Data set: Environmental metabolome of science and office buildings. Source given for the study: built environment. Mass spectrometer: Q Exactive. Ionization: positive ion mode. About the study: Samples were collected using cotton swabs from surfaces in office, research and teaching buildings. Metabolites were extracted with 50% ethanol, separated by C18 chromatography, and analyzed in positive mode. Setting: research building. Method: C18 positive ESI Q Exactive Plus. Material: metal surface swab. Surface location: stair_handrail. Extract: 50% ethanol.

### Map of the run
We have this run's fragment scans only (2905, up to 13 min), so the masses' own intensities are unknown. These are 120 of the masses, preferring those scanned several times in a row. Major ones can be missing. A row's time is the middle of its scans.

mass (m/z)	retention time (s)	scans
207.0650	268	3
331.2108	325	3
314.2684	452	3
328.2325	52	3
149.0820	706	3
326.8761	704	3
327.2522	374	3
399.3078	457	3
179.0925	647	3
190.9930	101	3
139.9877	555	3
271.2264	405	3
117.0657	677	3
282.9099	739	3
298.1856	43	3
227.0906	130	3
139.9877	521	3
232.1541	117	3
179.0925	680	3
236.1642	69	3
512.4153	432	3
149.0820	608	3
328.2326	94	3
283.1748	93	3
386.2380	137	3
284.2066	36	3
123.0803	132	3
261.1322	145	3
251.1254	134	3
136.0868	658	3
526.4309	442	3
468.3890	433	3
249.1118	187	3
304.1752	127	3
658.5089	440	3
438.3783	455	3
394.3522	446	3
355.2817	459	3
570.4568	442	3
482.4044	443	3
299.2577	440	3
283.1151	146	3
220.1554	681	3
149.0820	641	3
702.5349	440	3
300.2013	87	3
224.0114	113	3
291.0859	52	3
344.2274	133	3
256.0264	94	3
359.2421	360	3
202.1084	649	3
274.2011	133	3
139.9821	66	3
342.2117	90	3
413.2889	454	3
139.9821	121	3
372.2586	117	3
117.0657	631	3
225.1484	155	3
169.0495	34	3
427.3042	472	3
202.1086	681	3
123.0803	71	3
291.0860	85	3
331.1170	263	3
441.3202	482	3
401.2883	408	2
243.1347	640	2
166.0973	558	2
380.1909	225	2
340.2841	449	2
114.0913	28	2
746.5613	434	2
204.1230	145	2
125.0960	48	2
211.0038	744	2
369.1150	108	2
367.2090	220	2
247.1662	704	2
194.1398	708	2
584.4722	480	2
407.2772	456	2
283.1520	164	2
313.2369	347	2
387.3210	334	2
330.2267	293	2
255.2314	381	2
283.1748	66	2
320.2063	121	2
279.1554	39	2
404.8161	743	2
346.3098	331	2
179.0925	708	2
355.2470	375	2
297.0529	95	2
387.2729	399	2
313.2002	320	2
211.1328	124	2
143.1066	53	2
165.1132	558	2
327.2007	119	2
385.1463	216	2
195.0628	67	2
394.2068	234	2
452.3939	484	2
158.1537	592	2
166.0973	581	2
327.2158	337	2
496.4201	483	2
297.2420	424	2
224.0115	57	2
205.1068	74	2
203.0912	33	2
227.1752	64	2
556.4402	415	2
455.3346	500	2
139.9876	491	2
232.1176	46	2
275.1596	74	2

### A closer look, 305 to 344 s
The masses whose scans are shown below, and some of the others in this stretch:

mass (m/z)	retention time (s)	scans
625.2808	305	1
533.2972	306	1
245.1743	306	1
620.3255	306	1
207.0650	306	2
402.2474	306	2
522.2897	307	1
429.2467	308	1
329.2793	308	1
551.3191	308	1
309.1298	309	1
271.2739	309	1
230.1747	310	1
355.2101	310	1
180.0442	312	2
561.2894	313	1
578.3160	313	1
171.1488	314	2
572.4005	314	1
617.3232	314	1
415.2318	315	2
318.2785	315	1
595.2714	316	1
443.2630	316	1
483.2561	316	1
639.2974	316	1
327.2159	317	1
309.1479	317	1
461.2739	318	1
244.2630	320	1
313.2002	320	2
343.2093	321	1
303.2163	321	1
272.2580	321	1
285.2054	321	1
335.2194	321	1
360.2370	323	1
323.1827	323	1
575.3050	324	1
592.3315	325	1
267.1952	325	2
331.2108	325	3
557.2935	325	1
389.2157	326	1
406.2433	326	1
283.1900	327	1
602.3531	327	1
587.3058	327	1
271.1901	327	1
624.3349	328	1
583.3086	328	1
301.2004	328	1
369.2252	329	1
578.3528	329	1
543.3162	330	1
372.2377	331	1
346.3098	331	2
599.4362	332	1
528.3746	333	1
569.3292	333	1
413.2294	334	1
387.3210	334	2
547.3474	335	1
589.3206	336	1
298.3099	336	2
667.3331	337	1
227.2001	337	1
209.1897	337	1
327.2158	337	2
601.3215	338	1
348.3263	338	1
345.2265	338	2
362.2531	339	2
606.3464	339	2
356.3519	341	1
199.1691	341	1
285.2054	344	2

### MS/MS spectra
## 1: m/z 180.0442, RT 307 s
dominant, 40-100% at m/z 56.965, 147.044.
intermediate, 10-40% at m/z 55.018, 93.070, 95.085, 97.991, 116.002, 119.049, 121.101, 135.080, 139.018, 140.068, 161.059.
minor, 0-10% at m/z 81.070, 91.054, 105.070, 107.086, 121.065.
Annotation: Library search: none. No confident formula. Fragments with one fitting formula: 105.070 C8H9+, 55.018 C3H3O+.

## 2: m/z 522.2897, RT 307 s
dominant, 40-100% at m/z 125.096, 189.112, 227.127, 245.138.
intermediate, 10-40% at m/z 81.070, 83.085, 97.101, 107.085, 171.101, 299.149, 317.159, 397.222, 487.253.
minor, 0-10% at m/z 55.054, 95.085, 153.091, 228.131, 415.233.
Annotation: Tentative composition C24H44NO11+.

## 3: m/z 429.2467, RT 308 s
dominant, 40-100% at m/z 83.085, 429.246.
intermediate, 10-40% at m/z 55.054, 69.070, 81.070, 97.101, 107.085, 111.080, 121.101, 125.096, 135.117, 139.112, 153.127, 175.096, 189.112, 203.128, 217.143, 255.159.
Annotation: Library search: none. No confident formula. Fragments with one fitting formula: 135.117 C10H15+, 125.096 C8H13O+, 111.080 C7H11O+, 97.101 C7H13+, 83.085 C6H11+.

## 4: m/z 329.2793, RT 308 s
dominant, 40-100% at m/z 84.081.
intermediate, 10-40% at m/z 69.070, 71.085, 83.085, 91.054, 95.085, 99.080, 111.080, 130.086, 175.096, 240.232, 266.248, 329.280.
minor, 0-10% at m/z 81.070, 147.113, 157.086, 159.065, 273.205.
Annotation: Likely formula C18H36N2O3 ([M+H]+, ion C18H37N2O3+). Class: Carboxylic acids and derivatives.
Structure candidates for C18H36N2O3 [M+H]+, most likely first: Lauroyl Lysine, CCCCCCCCCCCC(=O)NCCCCC(N)C(=O)O 26% | Lys-C12:0, CCCCCCCCCCCC(=O)NC(CCCCN)C(=O)O 8% | not listed 66%

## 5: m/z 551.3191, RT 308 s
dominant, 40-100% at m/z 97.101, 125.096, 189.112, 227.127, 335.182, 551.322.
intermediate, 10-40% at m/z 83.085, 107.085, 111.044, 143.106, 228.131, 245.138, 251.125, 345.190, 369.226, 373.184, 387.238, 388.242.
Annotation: Tentative composition C28H48NaO9+. This scan alone may not settle the call.

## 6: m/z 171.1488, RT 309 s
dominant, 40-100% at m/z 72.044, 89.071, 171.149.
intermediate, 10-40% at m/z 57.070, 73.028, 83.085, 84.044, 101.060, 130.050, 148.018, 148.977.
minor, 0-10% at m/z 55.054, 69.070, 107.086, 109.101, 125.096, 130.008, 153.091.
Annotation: Likely formula C9H18N2O ([M+H]+, ion C9H19N2O+).
Structure candidates for C9H18N2O [M+H]+, most likely first: 3-Cyclohexyl-1,1-dimethylurea, CN(C)C(=O)NC1CCCCC1 14% | not listed 86%

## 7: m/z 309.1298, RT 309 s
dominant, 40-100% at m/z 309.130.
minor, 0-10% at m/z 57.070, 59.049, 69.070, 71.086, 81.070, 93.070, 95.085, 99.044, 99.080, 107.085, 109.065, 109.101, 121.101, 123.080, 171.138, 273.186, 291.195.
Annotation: Tentative composition C14H22NaO6+.

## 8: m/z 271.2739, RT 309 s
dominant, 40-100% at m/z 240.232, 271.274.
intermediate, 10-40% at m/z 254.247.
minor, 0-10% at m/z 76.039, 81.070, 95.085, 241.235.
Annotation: Tentatively N-[3-(methylamino)propyl]dodecanamide, CCCCCCCCCCCC(=O)NCCCNC or a related isomer (C16H34N2O, [M+H]+).

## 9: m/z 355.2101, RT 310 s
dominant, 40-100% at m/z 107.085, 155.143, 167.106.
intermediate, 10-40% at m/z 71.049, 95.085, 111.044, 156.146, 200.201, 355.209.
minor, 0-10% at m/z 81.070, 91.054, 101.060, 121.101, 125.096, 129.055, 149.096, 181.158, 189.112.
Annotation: Likely formula C19H30O6 ([M+H]+, ion C19H31O6+). This scan alone may not settle the call.

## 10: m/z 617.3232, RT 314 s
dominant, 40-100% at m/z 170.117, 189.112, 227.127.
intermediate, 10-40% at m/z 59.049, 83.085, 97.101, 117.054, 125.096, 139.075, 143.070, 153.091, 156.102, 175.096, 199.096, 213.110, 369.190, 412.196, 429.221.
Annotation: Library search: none. No confident formula. Fragments with one fitting formula: 170.117 C9H16NO2+, 125.096 C8H13O+, 117.054 C5H9O3+, 97.101 C7H13+, 59.049 C3H7O+.

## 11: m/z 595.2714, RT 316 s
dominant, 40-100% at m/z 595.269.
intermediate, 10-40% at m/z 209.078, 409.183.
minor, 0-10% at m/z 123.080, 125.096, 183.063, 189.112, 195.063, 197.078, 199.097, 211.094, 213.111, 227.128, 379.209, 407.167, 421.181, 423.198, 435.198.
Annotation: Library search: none. Ranked ion formulas (unconfirmed): C28H44NaO12+ 0.36. Fragments with one fitting formula: 125.096 C8H13O+, 123.080 C8H11O+.

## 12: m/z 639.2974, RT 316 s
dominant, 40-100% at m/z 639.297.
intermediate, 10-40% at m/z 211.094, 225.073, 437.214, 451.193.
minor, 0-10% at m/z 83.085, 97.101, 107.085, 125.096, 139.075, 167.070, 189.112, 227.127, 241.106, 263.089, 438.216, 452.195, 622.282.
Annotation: Tentative composition C30H48NaO13+. Another ion of the same compound would help confirm this.

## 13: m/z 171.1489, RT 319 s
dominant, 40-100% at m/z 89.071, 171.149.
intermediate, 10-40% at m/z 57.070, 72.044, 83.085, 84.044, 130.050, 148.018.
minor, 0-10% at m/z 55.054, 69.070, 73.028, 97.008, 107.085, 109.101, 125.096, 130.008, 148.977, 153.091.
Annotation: Likely formula C9H18N2O ([M+H]+, ion C9H19N2O+).
Structure candidates for C9H18N2O [M+H]+, most likely first: 3-Cyclohexyl-1,1-dimethylurea, CN(C)C(=O)NC1CCCCC1 14% | not listed 86%

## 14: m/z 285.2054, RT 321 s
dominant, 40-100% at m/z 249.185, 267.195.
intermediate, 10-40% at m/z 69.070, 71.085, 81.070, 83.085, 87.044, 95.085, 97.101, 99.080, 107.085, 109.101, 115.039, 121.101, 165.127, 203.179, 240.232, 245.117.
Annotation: Ion formula C16H29O4+; adduct and structure open.

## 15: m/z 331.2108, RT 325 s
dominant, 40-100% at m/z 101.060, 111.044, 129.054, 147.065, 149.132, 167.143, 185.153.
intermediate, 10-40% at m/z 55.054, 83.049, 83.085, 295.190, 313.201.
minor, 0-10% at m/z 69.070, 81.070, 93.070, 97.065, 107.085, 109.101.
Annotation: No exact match. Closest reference: 3-hydroxyundecanoyl glutamic acid, CCCCCCCCC(O)CC(=O)NC(CCC(=O)O)C(=O)O ([M+H]+ 332.2068), shifted by -0.9952 (+CH -N). Formula C17H30O6, [M+H]+. The scaffold is a hypothesis.

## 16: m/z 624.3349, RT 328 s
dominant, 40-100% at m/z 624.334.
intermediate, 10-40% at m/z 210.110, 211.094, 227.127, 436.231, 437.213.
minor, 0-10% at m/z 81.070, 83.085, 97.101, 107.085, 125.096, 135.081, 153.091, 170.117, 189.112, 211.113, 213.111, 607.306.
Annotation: Likely formula C30H51NO11 ([M+Na]+, ion C30H51NNaO11+).

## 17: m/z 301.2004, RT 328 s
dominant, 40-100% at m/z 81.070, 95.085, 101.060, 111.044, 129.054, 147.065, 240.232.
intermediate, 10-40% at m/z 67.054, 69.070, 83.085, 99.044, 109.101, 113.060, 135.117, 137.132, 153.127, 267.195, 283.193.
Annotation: Ion formula C16H29O5+; adduct and structure open.

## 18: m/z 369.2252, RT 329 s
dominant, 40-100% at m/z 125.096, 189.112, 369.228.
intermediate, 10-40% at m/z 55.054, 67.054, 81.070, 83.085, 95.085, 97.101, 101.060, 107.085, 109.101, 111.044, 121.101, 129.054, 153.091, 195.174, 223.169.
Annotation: Tentative composition C20H33O6+. Another ion of the same compound would help confirm this.

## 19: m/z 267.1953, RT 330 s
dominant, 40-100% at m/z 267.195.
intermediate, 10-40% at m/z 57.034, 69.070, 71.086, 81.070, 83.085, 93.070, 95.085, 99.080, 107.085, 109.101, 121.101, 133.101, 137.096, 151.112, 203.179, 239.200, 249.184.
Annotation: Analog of FA 18:3;O; mass difference -28.0313, -C2H4. That gives C16H26O3 ([M+H]+). The link is tentative.

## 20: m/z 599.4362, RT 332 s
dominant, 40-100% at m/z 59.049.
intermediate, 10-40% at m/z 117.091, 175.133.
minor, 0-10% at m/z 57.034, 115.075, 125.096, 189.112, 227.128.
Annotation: [M+H]+, C30H62O11, CC(O)COC(C)COC(C)COC(C)COC(C)COC(C)COC(C)COC(C)COC(C)COC(C)CO, PPG (10) [level 2] Stereochemistry is not determined. Class: Organooxygen compounds.

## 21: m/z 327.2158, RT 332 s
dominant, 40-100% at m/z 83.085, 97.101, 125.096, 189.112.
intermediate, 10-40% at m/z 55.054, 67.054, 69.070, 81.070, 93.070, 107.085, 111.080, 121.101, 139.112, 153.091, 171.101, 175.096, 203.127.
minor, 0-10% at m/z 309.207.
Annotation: Tentative composition C18H31O5+.

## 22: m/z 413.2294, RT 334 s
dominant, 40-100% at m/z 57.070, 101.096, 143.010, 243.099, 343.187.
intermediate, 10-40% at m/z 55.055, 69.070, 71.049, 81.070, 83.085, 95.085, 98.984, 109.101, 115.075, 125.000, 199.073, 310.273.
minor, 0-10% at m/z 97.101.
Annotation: Tentative composition C18H38O8P+.

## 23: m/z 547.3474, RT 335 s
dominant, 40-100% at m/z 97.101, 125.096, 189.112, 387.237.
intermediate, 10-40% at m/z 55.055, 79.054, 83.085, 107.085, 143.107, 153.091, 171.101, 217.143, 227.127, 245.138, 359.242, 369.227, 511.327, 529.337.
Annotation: Likely formula C28H50O10 ([M+H]+, ion C28H51O10+).

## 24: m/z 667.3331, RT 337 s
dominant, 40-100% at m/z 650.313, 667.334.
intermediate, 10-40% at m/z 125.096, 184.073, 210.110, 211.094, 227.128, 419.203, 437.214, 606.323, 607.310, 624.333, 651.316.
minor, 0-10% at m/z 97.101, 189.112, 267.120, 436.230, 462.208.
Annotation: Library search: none. No confident formula. Fragments with one fitting formula: 125.096 C8H13O+, 97.101 C7H13+.

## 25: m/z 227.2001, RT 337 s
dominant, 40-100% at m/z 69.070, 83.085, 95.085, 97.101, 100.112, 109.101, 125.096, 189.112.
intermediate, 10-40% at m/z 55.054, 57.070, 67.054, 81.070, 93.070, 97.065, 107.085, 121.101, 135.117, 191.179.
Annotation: Ion formula C14H27O2+; adduct and structure open. Class: Fatty Acyls.

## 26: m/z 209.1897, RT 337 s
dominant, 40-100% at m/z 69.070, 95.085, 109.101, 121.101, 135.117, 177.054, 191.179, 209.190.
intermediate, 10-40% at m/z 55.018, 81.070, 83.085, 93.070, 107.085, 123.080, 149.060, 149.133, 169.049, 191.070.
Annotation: Ion formula C14H25O+; adduct and structure open.

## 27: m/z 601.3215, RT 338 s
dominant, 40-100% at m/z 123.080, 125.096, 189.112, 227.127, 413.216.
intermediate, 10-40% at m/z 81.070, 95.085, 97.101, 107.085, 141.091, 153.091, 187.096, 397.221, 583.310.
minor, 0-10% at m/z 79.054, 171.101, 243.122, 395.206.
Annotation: Likely formula C30H48O12 ([M+H]+, ion C30H49O12+).

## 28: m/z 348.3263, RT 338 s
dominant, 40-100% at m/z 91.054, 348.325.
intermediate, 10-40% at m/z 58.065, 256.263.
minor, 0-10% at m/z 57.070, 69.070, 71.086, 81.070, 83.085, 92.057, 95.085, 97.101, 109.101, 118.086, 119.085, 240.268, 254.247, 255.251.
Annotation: Likely formula C23H42NO ([M]+, ion C23H42NO+). Class: Benzene and substituted derivatives.
Structure candidates for C23H42NO [M]+, most likely first: CCCCCCCCCCCCC(O)C[N+](C)(C)Cc1ccccc1 (in silico) 8% | CC(O)CCCCCCCCCCCC[N+](C)(C)Cc1ccccc1 (in silico) 3% | not listed 89%

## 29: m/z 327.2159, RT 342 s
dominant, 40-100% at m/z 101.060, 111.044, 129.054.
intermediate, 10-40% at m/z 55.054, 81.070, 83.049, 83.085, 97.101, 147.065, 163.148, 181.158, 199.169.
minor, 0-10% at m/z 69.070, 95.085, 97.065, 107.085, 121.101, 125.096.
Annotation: Level 3: related to the [M+H-H2O]+ ion of 3-hydroxylauroyl glutamic acid, CCCCCCCCCC(O)CC(=O)NC(CCC(=O)O)C(=O)O, with +CH -N (-0.9952 Da). Ion formula C18H31O5+. The link is tentative.

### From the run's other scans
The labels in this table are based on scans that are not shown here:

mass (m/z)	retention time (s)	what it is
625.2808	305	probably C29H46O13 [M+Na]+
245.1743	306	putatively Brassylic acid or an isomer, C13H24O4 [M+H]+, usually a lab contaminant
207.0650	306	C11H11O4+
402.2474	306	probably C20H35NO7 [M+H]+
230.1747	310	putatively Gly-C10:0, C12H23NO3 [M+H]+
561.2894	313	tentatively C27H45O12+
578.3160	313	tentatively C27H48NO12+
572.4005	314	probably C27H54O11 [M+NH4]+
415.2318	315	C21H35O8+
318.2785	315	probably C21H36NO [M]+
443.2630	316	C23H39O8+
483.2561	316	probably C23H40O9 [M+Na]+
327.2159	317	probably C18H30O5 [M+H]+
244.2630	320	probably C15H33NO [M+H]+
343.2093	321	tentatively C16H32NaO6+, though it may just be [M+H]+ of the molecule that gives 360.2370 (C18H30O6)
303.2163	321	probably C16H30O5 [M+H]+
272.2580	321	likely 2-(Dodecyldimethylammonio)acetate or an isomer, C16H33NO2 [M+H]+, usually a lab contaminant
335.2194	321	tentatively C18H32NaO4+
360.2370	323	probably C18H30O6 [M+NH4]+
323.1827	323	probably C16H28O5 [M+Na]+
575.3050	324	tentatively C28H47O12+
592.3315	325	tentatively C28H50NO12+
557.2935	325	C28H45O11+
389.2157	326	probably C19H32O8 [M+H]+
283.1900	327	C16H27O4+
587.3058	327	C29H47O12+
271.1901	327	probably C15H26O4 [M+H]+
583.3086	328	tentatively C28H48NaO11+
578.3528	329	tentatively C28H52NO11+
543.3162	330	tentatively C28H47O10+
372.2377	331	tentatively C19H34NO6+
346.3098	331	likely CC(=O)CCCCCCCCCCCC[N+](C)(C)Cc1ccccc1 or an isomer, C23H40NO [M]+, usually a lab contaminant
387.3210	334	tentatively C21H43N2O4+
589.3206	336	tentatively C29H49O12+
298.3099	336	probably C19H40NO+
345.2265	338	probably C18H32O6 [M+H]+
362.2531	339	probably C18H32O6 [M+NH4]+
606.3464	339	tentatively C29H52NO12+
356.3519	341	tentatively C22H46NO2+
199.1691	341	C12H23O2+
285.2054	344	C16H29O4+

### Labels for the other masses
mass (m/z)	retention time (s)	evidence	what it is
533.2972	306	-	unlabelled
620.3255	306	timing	probably [M+NH4]+ of the molecule that gives 625.2808 (C29H46O13)
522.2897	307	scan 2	tentatively C24H44NO11+
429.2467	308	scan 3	unlabelled
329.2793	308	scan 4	probably C18H36N2O3 [M+H]+
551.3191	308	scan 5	tentatively C28H48NaO9+
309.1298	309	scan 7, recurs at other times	tentatively C14H22NaO6+ (perhaps background, or a peak's tail)
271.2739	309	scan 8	tentatively N-[3-(methylamino)propyl]dodecanamide or an isomer, C16H34N2O [M+H]+, usually a lab contaminant
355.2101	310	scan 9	probably C19H30O6 [M+H]+
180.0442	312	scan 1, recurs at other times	unlabelled (perhaps background, or a peak's tail)
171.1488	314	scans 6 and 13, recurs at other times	probably C9H18N2O [M+H]+ (perhaps background, or a peak's tail)
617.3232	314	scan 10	unlabelled
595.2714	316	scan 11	unlabelled
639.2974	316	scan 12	tentatively C30H48NaO13+
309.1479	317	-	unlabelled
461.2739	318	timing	probably [M+H]+ of the molecule that gives 483.2561 (C23H40O9)
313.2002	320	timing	probably [M+H-H2O]+ of the molecule that gives 331.2108 (C17H30O6)
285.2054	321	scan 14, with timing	probably [M+H-H2O]+ of the molecule that gives 303.2163 (C16H30O5)
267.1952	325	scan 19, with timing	probably [M+H-2H2O]+ of the molecule that gives 303.2163 (C16H30O5)
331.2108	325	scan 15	probably C17H30O6 [M+H]+
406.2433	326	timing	probably [M+NH4]+ of the molecule that gives 389.2157 (C19H32O8)
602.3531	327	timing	probably [M+H]+ of the molecule that gives 624.3349 (C30H51NO11)
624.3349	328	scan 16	probably C30H51NO11 [M+Na]+
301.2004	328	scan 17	C16H29O5+
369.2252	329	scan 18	tentatively C20H33O6+
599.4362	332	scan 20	putatively PPG (10), C30H62O11 [M+H]+, usually a lab contaminant
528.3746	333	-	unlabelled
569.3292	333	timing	probably [M+Na]+ of the molecule that gives 547.3474 (C28H50O10)
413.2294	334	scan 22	tentatively C18H38O8P+
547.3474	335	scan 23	probably C28H50O10 [M+H]+
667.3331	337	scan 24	unlabelled
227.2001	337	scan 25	C14H27O2+
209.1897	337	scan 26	C14H25O+
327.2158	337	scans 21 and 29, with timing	probably [M+H-H2O]+ of the molecule that gives 345.2265 (C18H32O6)
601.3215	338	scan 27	probably C30H48O12 [M+H]+
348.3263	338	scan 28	probably C23H42NO [M]+

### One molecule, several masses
- At 305 s, 2 masses probably come from one molecule, C29H46O13: 625.2808 [M+Na]+ and 620.3255 [M+NH4]+.
- At 316 s, 2 masses probably come from one molecule, C23H40O9: 483.2561 [M+Na]+ and 461.2739 [M+H]+.
- At 321 s, 3 masses probably come from one molecule, C16H30O5: 303.2163 [M+H]+, 285.2054 [M+H-H2O]+ and 267.1952 [M+H-2H2O]+.
- At 325 s, 2 masses probably come from one molecule, C17H30O6: 331.2108 [M+H]+ and 313.2002 [M+H-H2O]+.
- At 326 s, 2 masses probably come from one molecule, C19H32O8: 389.2157 [M+H]+ and 406.2433 [M+NH4]+.
- At 328 s, 2 masses probably come from one molecule, C30H51NO11: 624.3349 [M+Na]+ and 602.3531 [M+H]+.
- At 335 s, 2 masses probably come from one molecule, C28H50O10: 547.3474 [M+H]+ and 569.3292 [M+Na]+.
- At 338 s, 2 masses probably come from one molecule, C18H32O6: 345.2265 [M+H]+ and 327.2158 [M+H-H2O]+.